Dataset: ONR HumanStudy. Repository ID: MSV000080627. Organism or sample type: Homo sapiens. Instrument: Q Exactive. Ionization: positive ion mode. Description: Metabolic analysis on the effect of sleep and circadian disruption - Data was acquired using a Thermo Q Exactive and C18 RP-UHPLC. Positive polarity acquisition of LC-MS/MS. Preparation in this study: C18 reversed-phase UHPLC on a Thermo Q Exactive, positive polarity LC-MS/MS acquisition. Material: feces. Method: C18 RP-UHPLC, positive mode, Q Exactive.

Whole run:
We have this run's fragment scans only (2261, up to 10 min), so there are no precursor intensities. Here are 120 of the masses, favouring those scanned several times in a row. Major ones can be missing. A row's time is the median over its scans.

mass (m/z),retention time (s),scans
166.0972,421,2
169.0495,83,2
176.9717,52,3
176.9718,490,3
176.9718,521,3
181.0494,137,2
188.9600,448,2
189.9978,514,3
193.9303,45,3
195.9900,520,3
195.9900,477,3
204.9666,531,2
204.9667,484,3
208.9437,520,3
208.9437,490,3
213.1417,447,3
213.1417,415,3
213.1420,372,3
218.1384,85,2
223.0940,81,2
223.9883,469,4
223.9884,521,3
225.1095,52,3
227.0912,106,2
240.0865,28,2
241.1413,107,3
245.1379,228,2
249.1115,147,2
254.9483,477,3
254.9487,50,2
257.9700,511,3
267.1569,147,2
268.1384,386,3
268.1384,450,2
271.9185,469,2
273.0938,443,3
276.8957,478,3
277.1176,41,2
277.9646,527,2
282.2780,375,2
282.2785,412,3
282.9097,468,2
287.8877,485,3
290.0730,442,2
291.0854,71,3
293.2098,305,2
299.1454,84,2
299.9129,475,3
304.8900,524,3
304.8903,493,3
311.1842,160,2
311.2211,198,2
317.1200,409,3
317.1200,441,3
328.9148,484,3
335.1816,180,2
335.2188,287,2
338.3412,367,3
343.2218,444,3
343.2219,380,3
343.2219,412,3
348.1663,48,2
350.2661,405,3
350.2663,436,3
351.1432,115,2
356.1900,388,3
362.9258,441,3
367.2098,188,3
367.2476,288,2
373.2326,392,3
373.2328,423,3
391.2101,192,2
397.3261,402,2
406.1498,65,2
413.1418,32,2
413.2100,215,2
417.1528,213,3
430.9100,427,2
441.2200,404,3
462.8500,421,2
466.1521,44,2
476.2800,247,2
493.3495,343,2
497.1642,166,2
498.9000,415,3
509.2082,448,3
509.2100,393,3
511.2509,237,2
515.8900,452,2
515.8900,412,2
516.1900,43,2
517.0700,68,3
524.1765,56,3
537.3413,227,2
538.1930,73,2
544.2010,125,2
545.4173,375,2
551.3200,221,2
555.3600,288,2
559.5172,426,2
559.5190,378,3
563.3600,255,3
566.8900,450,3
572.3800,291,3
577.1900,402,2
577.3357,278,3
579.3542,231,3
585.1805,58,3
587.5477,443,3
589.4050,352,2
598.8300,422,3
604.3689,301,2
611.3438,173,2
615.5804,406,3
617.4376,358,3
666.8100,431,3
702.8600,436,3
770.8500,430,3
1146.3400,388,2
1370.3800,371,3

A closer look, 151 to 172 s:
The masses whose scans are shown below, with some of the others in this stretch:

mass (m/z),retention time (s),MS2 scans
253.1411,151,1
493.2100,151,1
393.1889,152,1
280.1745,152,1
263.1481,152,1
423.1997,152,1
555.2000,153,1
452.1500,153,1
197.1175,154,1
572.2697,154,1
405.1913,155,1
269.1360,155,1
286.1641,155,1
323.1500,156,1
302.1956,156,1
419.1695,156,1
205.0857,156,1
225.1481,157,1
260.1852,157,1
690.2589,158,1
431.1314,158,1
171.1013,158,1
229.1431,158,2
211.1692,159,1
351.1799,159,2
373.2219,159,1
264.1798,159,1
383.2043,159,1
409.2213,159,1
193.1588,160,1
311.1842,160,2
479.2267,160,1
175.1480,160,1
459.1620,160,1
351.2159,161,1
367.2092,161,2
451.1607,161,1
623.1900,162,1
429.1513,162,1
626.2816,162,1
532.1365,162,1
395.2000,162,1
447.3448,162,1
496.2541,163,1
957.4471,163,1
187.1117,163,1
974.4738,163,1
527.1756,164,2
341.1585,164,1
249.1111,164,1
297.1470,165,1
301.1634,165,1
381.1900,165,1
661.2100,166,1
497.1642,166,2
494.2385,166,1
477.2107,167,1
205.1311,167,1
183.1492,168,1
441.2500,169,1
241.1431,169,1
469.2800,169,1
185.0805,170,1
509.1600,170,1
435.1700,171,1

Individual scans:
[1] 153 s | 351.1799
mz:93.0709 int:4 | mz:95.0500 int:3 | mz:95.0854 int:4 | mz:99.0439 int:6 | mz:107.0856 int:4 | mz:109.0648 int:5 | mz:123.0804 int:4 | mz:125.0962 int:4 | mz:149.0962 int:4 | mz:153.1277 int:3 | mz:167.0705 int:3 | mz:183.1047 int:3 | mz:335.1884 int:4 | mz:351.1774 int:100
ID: Likely formula C17H28O6 ([M+Na]+, ion C17H28NaO6+). This scan alone may not settle the call.
Fragment ions: m/z 93.0709 C7H9+ | m/z 95.0500 C6H7O+ | m/z 95.0854 C7H11+ | m/z 99.0439 C5H7O2+ | m/z 107.0856 C8H11+ | m/z 109.0648 C7H9O+ | m/z 123.0804 C8H11O+ | m/z 149.0962 C10H13O+ | m/z 153.1277 C10H17O+ (C7H11NaO5 lost) | m/z 167.0705 C9H11O3+ (C8H17NaO3 lost) | m/z 351.1774 C17H28NaO6+ (precursor)

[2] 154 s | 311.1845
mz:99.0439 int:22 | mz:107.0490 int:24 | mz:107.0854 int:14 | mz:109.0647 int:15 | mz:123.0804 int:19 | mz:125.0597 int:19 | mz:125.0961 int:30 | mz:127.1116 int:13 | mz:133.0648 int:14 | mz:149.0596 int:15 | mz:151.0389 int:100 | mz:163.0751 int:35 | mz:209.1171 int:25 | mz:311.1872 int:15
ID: Best ion formula, uncertain: C17H27O5+.
Fragment ions: m/z 99.0439 C5H7O2+ | m/z 107.0490 C7H7O+ | m/z 107.0854 C8H11+ | m/z 109.0647 C7H9O+ | m/z 123.0804 C8H11O+ (C9H16O4 lost) | m/z 125.0597 C7H9O2+ (C10H18O3 lost) | m/z 127.1116 C8H15O+ (C9H12O4 lost) | m/z 133.0648 C9H9O+ (C8H18O4 lost) | m/z 149.0596 C9H9O2+ (C8H18O3 lost) | m/z 151.0389 C8H7O3+ (C9H20O2 lost) | m/z 163.0751 C10H11O2+ (C7H16O3 lost) | m/z 209.1171 C12H17O3+ (C5H10O2 lost) | m/z 311.1872 C17H27O5+ (precursor)

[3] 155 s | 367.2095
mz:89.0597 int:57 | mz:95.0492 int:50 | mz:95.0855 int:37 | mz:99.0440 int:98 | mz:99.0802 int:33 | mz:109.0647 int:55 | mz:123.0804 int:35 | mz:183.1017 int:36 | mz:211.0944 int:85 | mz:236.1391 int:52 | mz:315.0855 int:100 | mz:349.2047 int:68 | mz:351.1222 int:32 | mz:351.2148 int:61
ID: By mass alone: 95.0855 C7H11+, 89.0597 C4H9O2+. Commonly read as 89.0597 (polyethylene glycol unit), though other structures fit.

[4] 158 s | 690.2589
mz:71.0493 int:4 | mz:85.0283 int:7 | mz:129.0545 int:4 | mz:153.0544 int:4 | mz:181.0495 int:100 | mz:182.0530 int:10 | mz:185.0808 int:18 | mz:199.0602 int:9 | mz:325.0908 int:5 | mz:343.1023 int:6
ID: Likely formula C30H40O17 ([M+NH4]+, ion C30H44NO17+). Likely class: Tannins.
Ranked candidates for C30H40O17 [M+NH4]+: COc1cc(OC)c(OC2OC(COC(=O)c3cc(OC)c(OC4OC(C)C(O)C(O)C4O)c(OC)c3)C(O)C(O)C2O)c(OC)c1 (in silico), p=0.07 | COc1cc(OC2OC(COC(=O)c3cc(OC)c(OC4OC(C)C(O)C(O)C4O)c(OC)c3)C(O)C(O)C2O)cc(OC)c1OC (in silico), p=0.06 | something else, p=0.87
Fragment ions: m/z 71.0493 C4H7O+ | m/z 85.0283 C4H5O2+ | m/z 129.0545 C6H9O3+ | m/z 153.0544 C8H9O3+ | m/z 181.0495 C9H9O4+ | m/z 185.0808 C9H13O4+ | m/z 199.0602 C9H11O5+ | m/z 325.0908 C15H17O8+ | m/z 343.1023 C15H19O9+

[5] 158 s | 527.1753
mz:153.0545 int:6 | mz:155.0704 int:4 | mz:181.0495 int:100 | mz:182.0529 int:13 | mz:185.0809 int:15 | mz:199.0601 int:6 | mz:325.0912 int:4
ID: [M+H]+ of C24H30O13; a weak lead is COc1cc(C(=O)OCC2OC(Oc3cc(OC)c(OC)c(OC)c3)C(O)C(O)C2O)cc(OC)c1O or something close to it. Likely class: Tannins.
Ranked candidates for C24H30O13 [M+H]+: COc1cc(C(=O)OCC2OC(Oc3cc(OC)c(OC)c(OC)c3)C(O)C(O)C2O)cc(OC)c1O, p=0.12 | COc1cc(OC)c(OC2OC(COC(=O)c3cc(OC)c(O)c(OC)c3)C(O)C(O)C2O)c(OC)c1 (in silico), p=0.04 | something else, p=0.84
Fragment ions: m/z 153.0545 C8H9O3+ | m/z 155.0704 C8H11O3+ | m/z 181.0495 C9H9O4+ | m/z 185.0809 C9H13O4+ | m/z 199.0601 C9H11O5+ | m/z 325.0912 C15H17O8+

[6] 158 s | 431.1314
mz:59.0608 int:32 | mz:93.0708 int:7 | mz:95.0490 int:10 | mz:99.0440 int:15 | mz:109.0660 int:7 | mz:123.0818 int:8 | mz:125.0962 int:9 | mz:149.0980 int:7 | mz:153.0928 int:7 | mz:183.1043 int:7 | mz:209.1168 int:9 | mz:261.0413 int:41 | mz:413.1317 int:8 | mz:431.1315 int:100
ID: By mass alone: 123.0818 C8H11O+, 109.0660 C7H9O+, 93.0708 C7H9+, 59.0608 C2H7N2+.

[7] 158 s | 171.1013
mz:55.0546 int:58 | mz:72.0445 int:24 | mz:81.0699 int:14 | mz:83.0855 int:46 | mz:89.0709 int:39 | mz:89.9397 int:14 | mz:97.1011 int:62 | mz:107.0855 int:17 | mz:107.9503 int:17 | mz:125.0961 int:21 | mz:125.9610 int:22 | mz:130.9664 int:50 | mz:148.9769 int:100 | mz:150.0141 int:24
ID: The ion is C9H15O3+. This ion alone may not settle the call. Much of the strong signal is not assigned to this ion.

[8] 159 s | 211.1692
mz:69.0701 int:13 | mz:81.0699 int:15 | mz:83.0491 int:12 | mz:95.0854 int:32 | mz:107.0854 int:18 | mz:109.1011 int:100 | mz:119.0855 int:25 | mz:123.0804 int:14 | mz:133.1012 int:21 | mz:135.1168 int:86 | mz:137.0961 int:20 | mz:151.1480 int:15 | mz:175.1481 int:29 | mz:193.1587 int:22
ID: Likely formula C13H22O2 ([M+H]+, ion C13H23O2+).
Fragment ions: m/z 69.0701 C5H9+ (C8H14O2 lost) | m/z 81.0699 C6H9+ (C7H14O2 lost) | m/z 83.0491 C5H7O+ (C8H16O lost) | m/z 95.0854 C7H11+ (C6H12O2 lost) | m/z 107.0854 C8H11+ (C5H12O2 lost) | m/z 109.1011 C8H13+ (C5H10O2 lost) | m/z 123.0804 C8H11O+ (C5H12O lost) | m/z 133.1012 C10H13+ | m/z 135.1168 C10H15+ (C3H8O2 lost) | m/z 137.0961 C9H13O+ (C4H10O lost) | m/z 151.1480 C11H19+ (C2H4O2 lost) | m/z 175.1481 C13H19+ (2 H2O lost) | m/z 193.1587 C13H21O+ (H2O lost)

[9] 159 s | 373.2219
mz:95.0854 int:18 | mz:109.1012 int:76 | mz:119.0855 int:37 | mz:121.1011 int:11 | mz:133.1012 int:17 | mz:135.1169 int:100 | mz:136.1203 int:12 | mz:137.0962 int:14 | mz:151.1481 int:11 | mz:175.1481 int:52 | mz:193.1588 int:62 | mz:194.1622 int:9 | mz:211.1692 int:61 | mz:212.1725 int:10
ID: Likely formula C19H32O7 ([M+H]+, ion C19H33O7+). Likely class: Fatty Acyls.
Ranked candidates for C19H32O7 [M+H]+: CC1=CC(=O)CC(C)(C)C1CCC(C)OC1OC(CO)C(O)C(O)C1O, p=0.12 | something else, p=0.88
Fragment ions: m/z 95.0854 C7H11+ | m/z 109.1012 C8H13+ | m/z 119.0855 C9H11+ | m/z 121.1011 C9H13+ | m/z 133.1012 C10H13+ | m/z 135.1169 C10H15+ | m/z 137.0962 C9H13O+ | m/z 151.1481 C11H19+ | m/z 175.1481 C13H19+ (C6H14O7 lost) | m/z 193.1588 C13H21O+ (C6H12O6 lost) | m/z 211.1692 C13H23O2+ (C6H10O5 lost)

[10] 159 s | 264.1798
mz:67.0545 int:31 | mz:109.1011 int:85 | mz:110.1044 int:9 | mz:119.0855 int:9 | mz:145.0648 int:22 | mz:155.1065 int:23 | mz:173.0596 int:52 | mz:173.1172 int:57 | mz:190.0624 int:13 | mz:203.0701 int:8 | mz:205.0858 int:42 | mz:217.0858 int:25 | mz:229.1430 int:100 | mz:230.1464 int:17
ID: Tentatively the lipid MG 9:1;O (C12H22O5, [M+NH4]+).
Fragment ions: m/z 67.0545 C5H7+ | m/z 109.1011 C8H13+ | m/z 119.0855 C9H11+ | m/z 145.0648 C10H9O+ | m/z 155.1065 C9H15O2+ | m/z 173.1172 C9H17O3+ (C3H9NO2 lost) | m/z 229.1430 C12H21O4+ (H2O + NH3 lost)

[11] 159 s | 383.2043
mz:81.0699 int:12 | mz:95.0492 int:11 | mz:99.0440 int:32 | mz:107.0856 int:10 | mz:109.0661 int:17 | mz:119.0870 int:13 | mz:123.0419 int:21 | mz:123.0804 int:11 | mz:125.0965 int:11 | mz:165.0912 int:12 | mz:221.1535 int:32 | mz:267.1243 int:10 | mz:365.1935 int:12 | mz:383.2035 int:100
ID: Mass differences fit H2O to 365.1935, C6H10O5 to 221.1535. By mass alone: 109.0661 C7H9O+, 107.0856 C8H11+, 81.0699 C6H9+.

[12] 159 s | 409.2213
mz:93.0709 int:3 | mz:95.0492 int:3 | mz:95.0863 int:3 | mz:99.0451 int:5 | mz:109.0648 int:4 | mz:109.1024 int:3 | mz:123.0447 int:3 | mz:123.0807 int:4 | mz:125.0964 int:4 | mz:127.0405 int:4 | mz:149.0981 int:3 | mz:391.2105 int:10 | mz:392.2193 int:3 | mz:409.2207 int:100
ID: Best ion formula, uncertain: C20H34NaO7+.
Fragment ions: m/z 93.0709 C7H9+ | m/z 95.0492 C6H7O+ | m/z 95.0863 C7H11+ | m/z 99.0451 C5H7O2+ | m/z 109.0648 C7H9O+ | m/z 109.1024 C8H13+ | m/z 123.0447 C7H7O2+ | m/z 123.0807 C8H11O+ | m/z 391.2105 C20H32NaO6+ (H2O lost) | m/z 409.2207 C20H34NaO7+ (precursor)

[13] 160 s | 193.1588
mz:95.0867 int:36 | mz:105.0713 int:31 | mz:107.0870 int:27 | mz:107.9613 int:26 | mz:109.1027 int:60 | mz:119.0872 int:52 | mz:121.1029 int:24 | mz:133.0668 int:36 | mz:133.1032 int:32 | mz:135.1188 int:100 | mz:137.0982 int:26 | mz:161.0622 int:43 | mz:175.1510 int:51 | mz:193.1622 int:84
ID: Comes out with scan 8, and the two masses fit one molecule, C13H22O2, as [M+H]+ there and [M+H-H2O]+ here. From this scan alone: By mass alone: 95.0867 C7H11+.

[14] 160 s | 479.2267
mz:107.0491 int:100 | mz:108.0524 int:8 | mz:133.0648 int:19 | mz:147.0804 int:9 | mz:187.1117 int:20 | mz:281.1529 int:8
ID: [M+H]+ of C25H34O9; a weak lead is OCC1OC(OC(CCc2ccc(O)cc2)CC(O)CCc2ccc(O)cc2)C(O)C(O)C1O or something close to it.
Fragment ions: m/z 107.0491 C7H7O+ | m/z 133.0648 C9H9O+ | m/z 147.0804 C10H11O+ | m/z 187.1117 C13H15O+ | m/z 281.1529 C19H21O2+ (C6H14O7 lost)

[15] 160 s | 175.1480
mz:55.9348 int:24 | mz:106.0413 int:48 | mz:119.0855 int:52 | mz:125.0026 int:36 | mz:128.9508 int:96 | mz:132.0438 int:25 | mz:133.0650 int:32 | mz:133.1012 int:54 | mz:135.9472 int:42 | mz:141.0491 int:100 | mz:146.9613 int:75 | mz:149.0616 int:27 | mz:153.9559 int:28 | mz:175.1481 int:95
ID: The ion is C13H19+. This scan alone may not settle the call. Much of the strong signal is not assigned to this ion.

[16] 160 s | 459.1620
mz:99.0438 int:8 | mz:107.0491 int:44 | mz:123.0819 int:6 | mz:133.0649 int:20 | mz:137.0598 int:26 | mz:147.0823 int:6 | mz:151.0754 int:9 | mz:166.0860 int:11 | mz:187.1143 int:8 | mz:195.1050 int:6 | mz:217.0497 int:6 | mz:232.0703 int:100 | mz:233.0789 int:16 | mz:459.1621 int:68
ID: Likely formula C22H28O9 ([M+Na]+, ion C22H28NaO9+).
Ranked candidates for C22H28O9 [M+Na]+: COc1cc(C(O)C(CO)Oc2c(OC)cc(C=CCO)cc2OC)cc(OC)c1O, p=0.44 | something else, p=0.56
Fragment ions: m/z 99.0438 C5H7O2+ | m/z 107.0491 C7H7O+ | m/z 133.0649 C9H9O+ | m/z 137.0598 C8H9O2+ | m/z 151.0754 C9H11O2+ | m/z 217.0497 C12H9O4+ | m/z 459.1621 C22H28NaO9+ (precursor)

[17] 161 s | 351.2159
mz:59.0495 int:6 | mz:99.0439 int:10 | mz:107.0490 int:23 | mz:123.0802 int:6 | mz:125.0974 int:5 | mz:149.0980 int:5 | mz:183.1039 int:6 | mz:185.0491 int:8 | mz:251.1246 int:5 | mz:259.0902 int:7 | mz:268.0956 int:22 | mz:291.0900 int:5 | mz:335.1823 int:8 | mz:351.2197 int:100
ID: The ion is C20H31O5+. This scan alone may not settle the call.

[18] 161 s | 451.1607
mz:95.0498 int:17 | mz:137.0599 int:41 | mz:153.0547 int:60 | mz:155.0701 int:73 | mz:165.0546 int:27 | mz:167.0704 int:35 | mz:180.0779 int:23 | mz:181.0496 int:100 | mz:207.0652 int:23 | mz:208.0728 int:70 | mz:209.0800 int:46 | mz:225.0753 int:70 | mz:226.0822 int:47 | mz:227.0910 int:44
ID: The ion is C22H27O10+.
Fragment ions: m/z 95.0498 C6H7O+ | m/z 137.0599 C8H9O2+ | m/z 153.0547 C8H9O3+ | m/z 155.0701 C8H11O3+ | m/z 165.0546 C9H9O3+ | m/z 167.0704 C9H11O3+ | m/z 181.0496 C9H9O4+ | m/z 207.0652 C11H11O4+ | m/z 209.0800 C11H13O4+ | m/z 225.0753 C11H13O5+ | m/z 227.0910 C11H15O5+

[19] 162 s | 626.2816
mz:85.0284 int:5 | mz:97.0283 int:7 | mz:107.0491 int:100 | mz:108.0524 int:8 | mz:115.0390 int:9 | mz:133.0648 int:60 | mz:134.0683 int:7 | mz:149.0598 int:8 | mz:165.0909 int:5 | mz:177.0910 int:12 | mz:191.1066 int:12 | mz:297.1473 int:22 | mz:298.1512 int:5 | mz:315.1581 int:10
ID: Likely formula C30H40O13 ([M+NH4]+, ion C30H44NO13+).
Ranked candidates for C30H40O13 [M+NH4]+: O=C(CCc1ccc(O)cc1)CC(CCc1ccc(O)cc1)OC1OC(CO)C(O)C(O)C1OC1OCC(O)(CO)C1O, p=0.05 | O=C(CCc1ccc(O)cc1)CC(CCc1ccc(O)cc1)OC1OC(COC2OC(CO)C(O)C2O)C(O)C(O)C1O, p=0.04 | O=C(CCc1ccc(O)cc1)CC(CCc1ccc(O)cc1)OC1OC(COC2OCC(O)(CO)C2O)C(O)C(O)C1O, p=0.04 | O=C(CCc1ccc(O)cc1)CC(CCc1ccc(O)cc1)OC1OCC(O)C(OC2OC(CO)C(O)C(O)C2O)C1O, p=0.03 | something else, p=0.84
Fragment ions: m/z 85.0284 C4H5O2+ | m/z 97.0283 C5H5O2+ | m/z 107.0491 C7H7O+ | m/z 115.0390 C5H7O3+ | m/z 133.0648 C9H9O+ | m/z 149.0598 C9H9O2+ | m/z 165.0909 C10H13O2+ | m/z 177.0910 C11H13O2+ | m/z 191.1066 C12H15O2+ | m/z 297.1473 C19H21O3+ | m/z 315.1581 C19H23O4+

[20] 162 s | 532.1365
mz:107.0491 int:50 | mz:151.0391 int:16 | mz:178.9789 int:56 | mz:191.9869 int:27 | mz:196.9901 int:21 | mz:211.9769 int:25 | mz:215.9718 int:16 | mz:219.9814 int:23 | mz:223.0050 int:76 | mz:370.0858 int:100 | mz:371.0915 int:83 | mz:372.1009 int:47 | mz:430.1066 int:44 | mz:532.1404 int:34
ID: Mass differences fit C6H10O5 to 370.0858.

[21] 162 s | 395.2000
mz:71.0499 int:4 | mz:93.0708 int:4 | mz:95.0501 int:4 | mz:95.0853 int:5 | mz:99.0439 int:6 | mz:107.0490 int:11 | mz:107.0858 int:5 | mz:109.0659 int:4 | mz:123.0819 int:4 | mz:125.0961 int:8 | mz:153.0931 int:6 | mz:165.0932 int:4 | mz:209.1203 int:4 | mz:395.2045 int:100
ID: Likely formula C19H32O7 ([M+Na]+, ion C19H32NaO7+).
Fragment ions: m/z 71.0499 C4H7O+ | m/z 93.0708 C7H9+ | m/z 95.0501 C6H7O+ | m/z 95.0853 C7H11+ | m/z 99.0439 C5H7O2+ | m/z 107.0490 C7H7O+ | m/z 107.0858 C8H11+ | m/z 109.0659 C7H9O+ | m/z 395.2045 C19H32NaO7+ (precursor)

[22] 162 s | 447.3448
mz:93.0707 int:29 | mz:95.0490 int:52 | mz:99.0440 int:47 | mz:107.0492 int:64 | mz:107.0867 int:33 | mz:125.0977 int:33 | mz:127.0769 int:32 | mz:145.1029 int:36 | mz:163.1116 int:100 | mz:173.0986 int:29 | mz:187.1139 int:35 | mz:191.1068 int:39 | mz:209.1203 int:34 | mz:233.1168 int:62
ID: Best ion formula, uncertain: C28H47O4+.
Fragment ions: m/z 93.0707 C7H9+ | m/z 95.0490 C6H7O+ | m/z 99.0440 C5H7O2+ | m/z 107.0492 C7H7O+ | m/z 107.0867 C8H11+ | m/z 163.1116 C11H15O+ | m/z 191.1068 C12H15O2+ | m/z 233.1168 C14H17O3+

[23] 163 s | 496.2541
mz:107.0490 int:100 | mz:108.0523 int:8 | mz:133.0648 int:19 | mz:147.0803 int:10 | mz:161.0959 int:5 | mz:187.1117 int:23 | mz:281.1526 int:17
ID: Comes out with scan 14, and the two masses fit one molecule, C25H34O9, as [M+H]+ there and [M+NH4]+ here. [M+NH4]+ of C25H34O9; a weak lead is OCC1OC(OC(CCc2ccc(O)cc2)CC(O)CCc2ccc(O)cc2)C(O)C(O)C1O or something close to it.
Fragment ions: m/z 107.0490 C7H7O+ | m/z 133.0648 C9H9O+ | m/z 147.0803 C10H11O+ | m/z 161.0959 C11H13O+ | m/z 187.1117 C13H15O+

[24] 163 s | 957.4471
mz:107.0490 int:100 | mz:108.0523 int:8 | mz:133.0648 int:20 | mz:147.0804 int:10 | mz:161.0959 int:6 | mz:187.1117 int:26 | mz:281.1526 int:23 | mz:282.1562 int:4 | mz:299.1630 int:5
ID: Appears at about the same time as scan 14, and the two masses fit one molecule, C25H34O9, as [M+H]+ there and [2M+H]+ here. So this ion is probably C50H69O18+.
Fragment ions: m/z 107.0490 C7H7O+ | m/z 133.0648 C9H9O+ | m/z 147.0804 C10H11O+ | m/z 161.0959 C11H13O+ | m/z 187.1117 C13H15O+ | m/z 281.1526 C19H21O2+ | m/z 299.1630 C19H23O3+

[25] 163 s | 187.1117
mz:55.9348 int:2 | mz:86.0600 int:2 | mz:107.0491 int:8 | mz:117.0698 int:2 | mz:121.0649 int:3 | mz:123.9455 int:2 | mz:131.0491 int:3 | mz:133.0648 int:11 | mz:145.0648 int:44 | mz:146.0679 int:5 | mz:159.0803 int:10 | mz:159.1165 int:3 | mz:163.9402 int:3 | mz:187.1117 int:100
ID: The ion is C13H15O+.
Fragment ions: m/z 107.0491 C7H7O+ (C6H8 lost) | m/z 117.0698 C9H9+ (C4H6O lost) | m/z 121.0649 C8H9O+ (C5H6 lost) | m/z 131.0491 C9H7O+ (C4H8 lost) | m/z 133.0648 C9H9O+ (C4H6 lost) | m/z 145.0648 C10H9O+ (C3H6 lost) | m/z 159.0803 C11H11O+ (C2H4 lost) | m/z 159.1165 C12H15+ (CO lost) | m/z 187.1117 C13H15O+ (precursor)

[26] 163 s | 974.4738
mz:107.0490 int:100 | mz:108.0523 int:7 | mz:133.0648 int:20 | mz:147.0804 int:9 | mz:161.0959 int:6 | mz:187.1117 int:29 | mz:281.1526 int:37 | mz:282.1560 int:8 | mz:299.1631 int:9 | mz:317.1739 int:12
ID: Appears at about the same time as scan 14, and the two masses fit one molecule, C25H34O9, as [M+H]+ there and [2M+NH4]+ here. [2M+NH4]+ of C25H34O9; a weak lead is OCC1OC(OC(CCc2ccc(O)cc2)CC(O)CCc2ccc(O)cc2)C(O)C(O)C1O or something close to it. This ion alone may not settle the call.
Fragment ions: m/z 107.0490 C7H7O+ | m/z 133.0648 C9H9O+ | m/z 147.0804 C10H11O+ | m/z 161.0959 C11H13O+ | m/z 187.1117 C13H15O+ | m/z 281.1526 C19H21O2+ | m/z 299.1631 C19H23O3+ | m/z 317.1739 C19H25O4+

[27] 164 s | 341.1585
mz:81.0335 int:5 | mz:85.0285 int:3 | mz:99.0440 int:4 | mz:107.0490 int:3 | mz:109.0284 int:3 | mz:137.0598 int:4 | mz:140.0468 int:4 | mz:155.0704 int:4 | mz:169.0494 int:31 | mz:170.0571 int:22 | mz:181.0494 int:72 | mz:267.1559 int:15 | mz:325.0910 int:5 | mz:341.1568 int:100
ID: Best ion formula, uncertain: C15H26NaO7+. This ion alone may not settle the call.
Fragment ions: m/z 81.0335 C5H5O+ | m/z 85.0285 C4H5O2+ | m/z 99.0440 C5H7O2+ | m/z 107.0490 C7H7O+ | m/z 109.0284 C6H5O2+ | m/z 137.0598 C8H9O2+ | m/z 155.0704 C8H11O3+ (C7H15NaO4 lost) | m/z 169.0494 C8H9O4+ | m/z 181.0494 C9H9O4+ | m/z 267.1559 C13H24NaO4+ (C2H2O3 lost) | m/z 341.1568 C15H26NaO7+ (precursor)

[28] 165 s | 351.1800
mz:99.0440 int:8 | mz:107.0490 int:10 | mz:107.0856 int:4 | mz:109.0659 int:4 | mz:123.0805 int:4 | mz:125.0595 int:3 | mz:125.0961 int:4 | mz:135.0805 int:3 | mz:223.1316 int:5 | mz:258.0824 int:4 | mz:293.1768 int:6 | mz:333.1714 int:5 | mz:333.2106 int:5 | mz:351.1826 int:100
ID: Mass differences fit H2O to 333.1714. Tentative formulas, best first: C19H27O6+ 0.81; C20H23N4O2+ 0.10. The first would be C19H26O6 as [M+H]+. If C19H27O6+: fragments: 333.1714 C19H25O5+, 293.1768 C17H25O4+, 223.1316 C13H19O3+, 135.0805 C9H11O+, 125.0595 C7H9O2+, 123.0805 C8H11O+, 109.0659 C7H9O+, 107.0856 C8H11+, 107.0490 C7H7O+, 99.0440 C5H7O2+.

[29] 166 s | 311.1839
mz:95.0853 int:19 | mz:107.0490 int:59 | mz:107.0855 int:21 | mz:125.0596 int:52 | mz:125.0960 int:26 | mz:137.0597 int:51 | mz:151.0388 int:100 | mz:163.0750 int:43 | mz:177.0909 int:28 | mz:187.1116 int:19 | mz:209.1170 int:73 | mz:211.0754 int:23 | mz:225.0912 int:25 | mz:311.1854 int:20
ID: Best ion formula, uncertain: C17H27O5+.
Fragment ions: m/z 95.0853 C7H11+ | m/z 107.0490 C7H7O+ | m/z 107.0855 C8H11+ | m/z 125.0596 C7H9O2+ (C10H18O3 lost) | m/z 137.0597 C8H9O2+ (C9H18O3 lost) | m/z 151.0388 C8H7O3+ (C9H20O2 lost) | m/z 163.0750 C10H11O2+ (C7H16O3 lost) | m/z 177.0909 C11H13O2+ (C6H14O3 lost) | m/z 209.1170 C12H17O3+ (C5H10O2 lost) | m/z 311.1854 C17H27O5+ (precursor)

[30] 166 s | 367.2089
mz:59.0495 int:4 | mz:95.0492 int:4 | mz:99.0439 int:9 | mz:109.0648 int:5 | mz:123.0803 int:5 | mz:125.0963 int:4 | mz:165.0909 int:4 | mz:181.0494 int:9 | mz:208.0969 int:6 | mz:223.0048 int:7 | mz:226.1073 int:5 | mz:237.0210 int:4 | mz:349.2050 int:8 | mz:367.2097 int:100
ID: Likely formula C20H30O6 ([M+H]+, ion C20H31O6+). This scan alone may not settle the call.
Fragment ions: m/z 59.0495 C3H7O+ | m/z 95.0492 C6H7O+ | m/z 99.0439 C5H7O2+ | m/z 109.0648 C7H9O+ | m/z 123.0803 C8H11O+ | m/z 165.0909 C10H13O2+ | m/z 181.0494 C9H9O4+ (C11H22O2 lost) | m/z 367.2097 C20H31O6+ (precursor)

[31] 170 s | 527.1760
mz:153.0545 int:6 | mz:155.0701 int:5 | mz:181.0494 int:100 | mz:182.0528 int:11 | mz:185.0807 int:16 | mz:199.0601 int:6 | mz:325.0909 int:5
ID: [M+H]+ of C24H30O13; a weak lead is COc1cc(C(=O)OCC2OC(Oc3cc(OC)c(OC)c(OC)c3)C(O)C(O)C2O)cc(OC)c1O or something close to it.
Ranked candidates for C24H30O13 [M+H]+: COc1cc(C(=O)OCC2OC(Oc3cc(OC)c(OC)c(OC)c3)C(O)C(O)C2O)cc(OC)c1O, p=0.12 | COc1cc(OC)c(OC2OC(COC(=O)c3cc(OC)c(O)c(OC)c3)C(O)C(O)C2O)c(OC)c1 (in silico), p=0.04 | something else, p=0.84
Fragment ions: m/z 153.0545 C8H9O3+ | m/z 155.0701 C8H11O3+ | m/z 181.0494 C9H9O4+ | m/z 185.0807 C9H13O4+ | m/z 199.0601 C9H11O5+ | m/z 325.0909 C15H17O8+

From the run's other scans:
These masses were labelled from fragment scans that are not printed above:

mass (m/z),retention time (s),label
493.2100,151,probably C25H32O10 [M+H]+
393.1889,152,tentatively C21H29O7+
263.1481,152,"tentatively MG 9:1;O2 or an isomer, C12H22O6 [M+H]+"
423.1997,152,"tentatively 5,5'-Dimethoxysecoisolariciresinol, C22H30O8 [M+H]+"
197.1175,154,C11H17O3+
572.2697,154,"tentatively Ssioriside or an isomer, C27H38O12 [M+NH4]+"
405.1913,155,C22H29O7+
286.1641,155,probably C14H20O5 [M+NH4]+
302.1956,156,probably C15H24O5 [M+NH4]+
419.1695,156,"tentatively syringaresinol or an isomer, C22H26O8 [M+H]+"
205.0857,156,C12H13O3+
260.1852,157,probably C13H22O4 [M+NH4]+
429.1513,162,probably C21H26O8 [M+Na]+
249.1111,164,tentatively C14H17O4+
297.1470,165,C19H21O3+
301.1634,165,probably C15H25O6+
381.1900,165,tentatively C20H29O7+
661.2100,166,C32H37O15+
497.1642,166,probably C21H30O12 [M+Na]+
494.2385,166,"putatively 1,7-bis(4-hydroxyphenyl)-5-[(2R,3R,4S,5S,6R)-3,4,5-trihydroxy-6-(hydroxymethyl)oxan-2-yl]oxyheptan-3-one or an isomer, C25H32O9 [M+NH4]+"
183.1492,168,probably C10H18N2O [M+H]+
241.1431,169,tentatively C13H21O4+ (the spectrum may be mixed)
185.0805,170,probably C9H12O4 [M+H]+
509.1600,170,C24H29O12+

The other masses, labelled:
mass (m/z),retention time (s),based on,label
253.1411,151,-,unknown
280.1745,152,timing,probably [M+NH4]+ of the molecule that gives 263.1481 (tentatively MG 9:1;O2 or an isomer)
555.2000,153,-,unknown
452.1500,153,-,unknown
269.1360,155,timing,probably [M+Na]+ of the molecule that gives 264.1798 (tentatively MG 9:1;O)
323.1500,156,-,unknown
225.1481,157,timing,probably [M+H-H2O]+ of the molecule that gives 260.1852 (C13H22O4)
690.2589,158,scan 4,probably C30H40O17 [M+NH4]+
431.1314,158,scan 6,unknown
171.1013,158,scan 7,probably C9H15O3+ (the spectrum may be mixed)
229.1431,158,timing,probably [M+H-H2O]+ of the molecule that gives 264.1798 (tentatively MG 9:1;O)
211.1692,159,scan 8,probably C13H22O2 [M+H]+
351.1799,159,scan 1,probably C17H28O6 [M+Na]+
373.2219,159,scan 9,probably C19H32O7 [M+H]+
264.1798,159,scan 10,"tentatively MG 9:1;O, C12H22O5 [M+NH4]+"
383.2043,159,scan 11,unknown
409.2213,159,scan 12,tentatively C20H34NaO7+
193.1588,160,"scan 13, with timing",probably [M+H-H2O]+ of the molecule that gives 211.1692 (C13H22O2)
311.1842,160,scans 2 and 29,tentatively C17H27O5+
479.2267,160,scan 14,"tentatively OCC1OC(OC(CCc2ccc(O)cc2)CC(O)CCc2ccc(O)cc2)C(O)C(O)C1O or an isomer, C25H34O9 [M+H]+"
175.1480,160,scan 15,probably C13H19+ (the spectrum may be mixed)
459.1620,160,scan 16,probably C22H28O9 [M+Na]+
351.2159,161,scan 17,probably C20H31O5+
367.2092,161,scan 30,probably C20H30O6 [M+H]+
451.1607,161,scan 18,C22H27O10+
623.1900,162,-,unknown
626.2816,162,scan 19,probably C30H40O13 [M+NH4]+
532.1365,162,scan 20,unknown
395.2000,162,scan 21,probably C19H32O7 [M+Na]+
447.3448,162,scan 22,tentatively C28H47O4+
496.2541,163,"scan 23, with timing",probably [M+NH4]+ of the molecule that gives 479.2267 (C25H34O9)
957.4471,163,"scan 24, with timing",probably [2M+H]+ of the molecule that gives 479.2267 (C25H34O9)
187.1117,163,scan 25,C13H15O+
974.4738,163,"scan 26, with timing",probably [2M+NH4]+ of the molecule that gives 479.2267 (C25H34O9)
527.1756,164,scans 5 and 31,"tentatively COc1cc(C(=O)OCC2OC(Oc3cc(OC)c(OC)c(OC)c3)C(O)C(O)C2O)cc(OC)c1O or an isomer, C24H30O13 [M+H]+"
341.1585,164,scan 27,tentatively C15H26NaO7+
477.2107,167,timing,probably [M+H]+ of the molecule that gives 494.2385 (C25H32O9)
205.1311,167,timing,probably [M+Na]+ of the molecule that gives 183.1492 (C10H18N2O)
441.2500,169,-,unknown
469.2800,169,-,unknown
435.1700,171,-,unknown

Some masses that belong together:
- At 152 s, 2 masses probably come from one molecule, tentatively MG 9:1;O2 or an isomer (C12H22O6): 263.1481 [M+H]+ and 280.1745 [M+NH4]+.
- At 157 s, 2 masses probably come from one molecule, C13H22O4: 260.1852 [M+NH4]+ and 225.1481 [M+H-H2O]+.
- At 159 s, 2 masses probably come from one molecule, C13H22O2: 211.1692 [M+H]+ and 193.1588 [M+H-H2O]+.
- At 159 s, 3 masses probably come from one molecule, tentatively MG 9:1;O (C12H22O5): 264.1798 [M+NH4]+, 269.1360 [M+Na]+ and 229.1431 [M+H-H2O]+.
- At 160 s, 4 masses probably come from one molecule, tentatively OCC1OC(OC(CCc2ccc(O)cc2)CC(O)CCc2ccc(O)cc2)C(O)C(O)C1O or an isomer (C25H34O9): 479.2267 [M+H]+, 496.2541 [M+NH4]+, 957.4471 [2M+H]+ and 974.4738 [2M+NH4]+.
- At 166 s, 2 masses probably come from one molecule, putatively 1,7-bis(4-hydroxyphenyl)-5-[(2R,3R,4S,5S,6R)-3,4,5-trihydroxy-6-(hydroxymethyl)oxan-2-yl]oxyheptan-3-one or an isomer (C25H32O9): 494.2385 [M+NH4]+ and 477.2107 [M+H]+.
- At 168 s, 2 masses probably come from one molecule, C10H18N2O: 183.1492 [M+H]+ and 205.1311 [M+Na]+.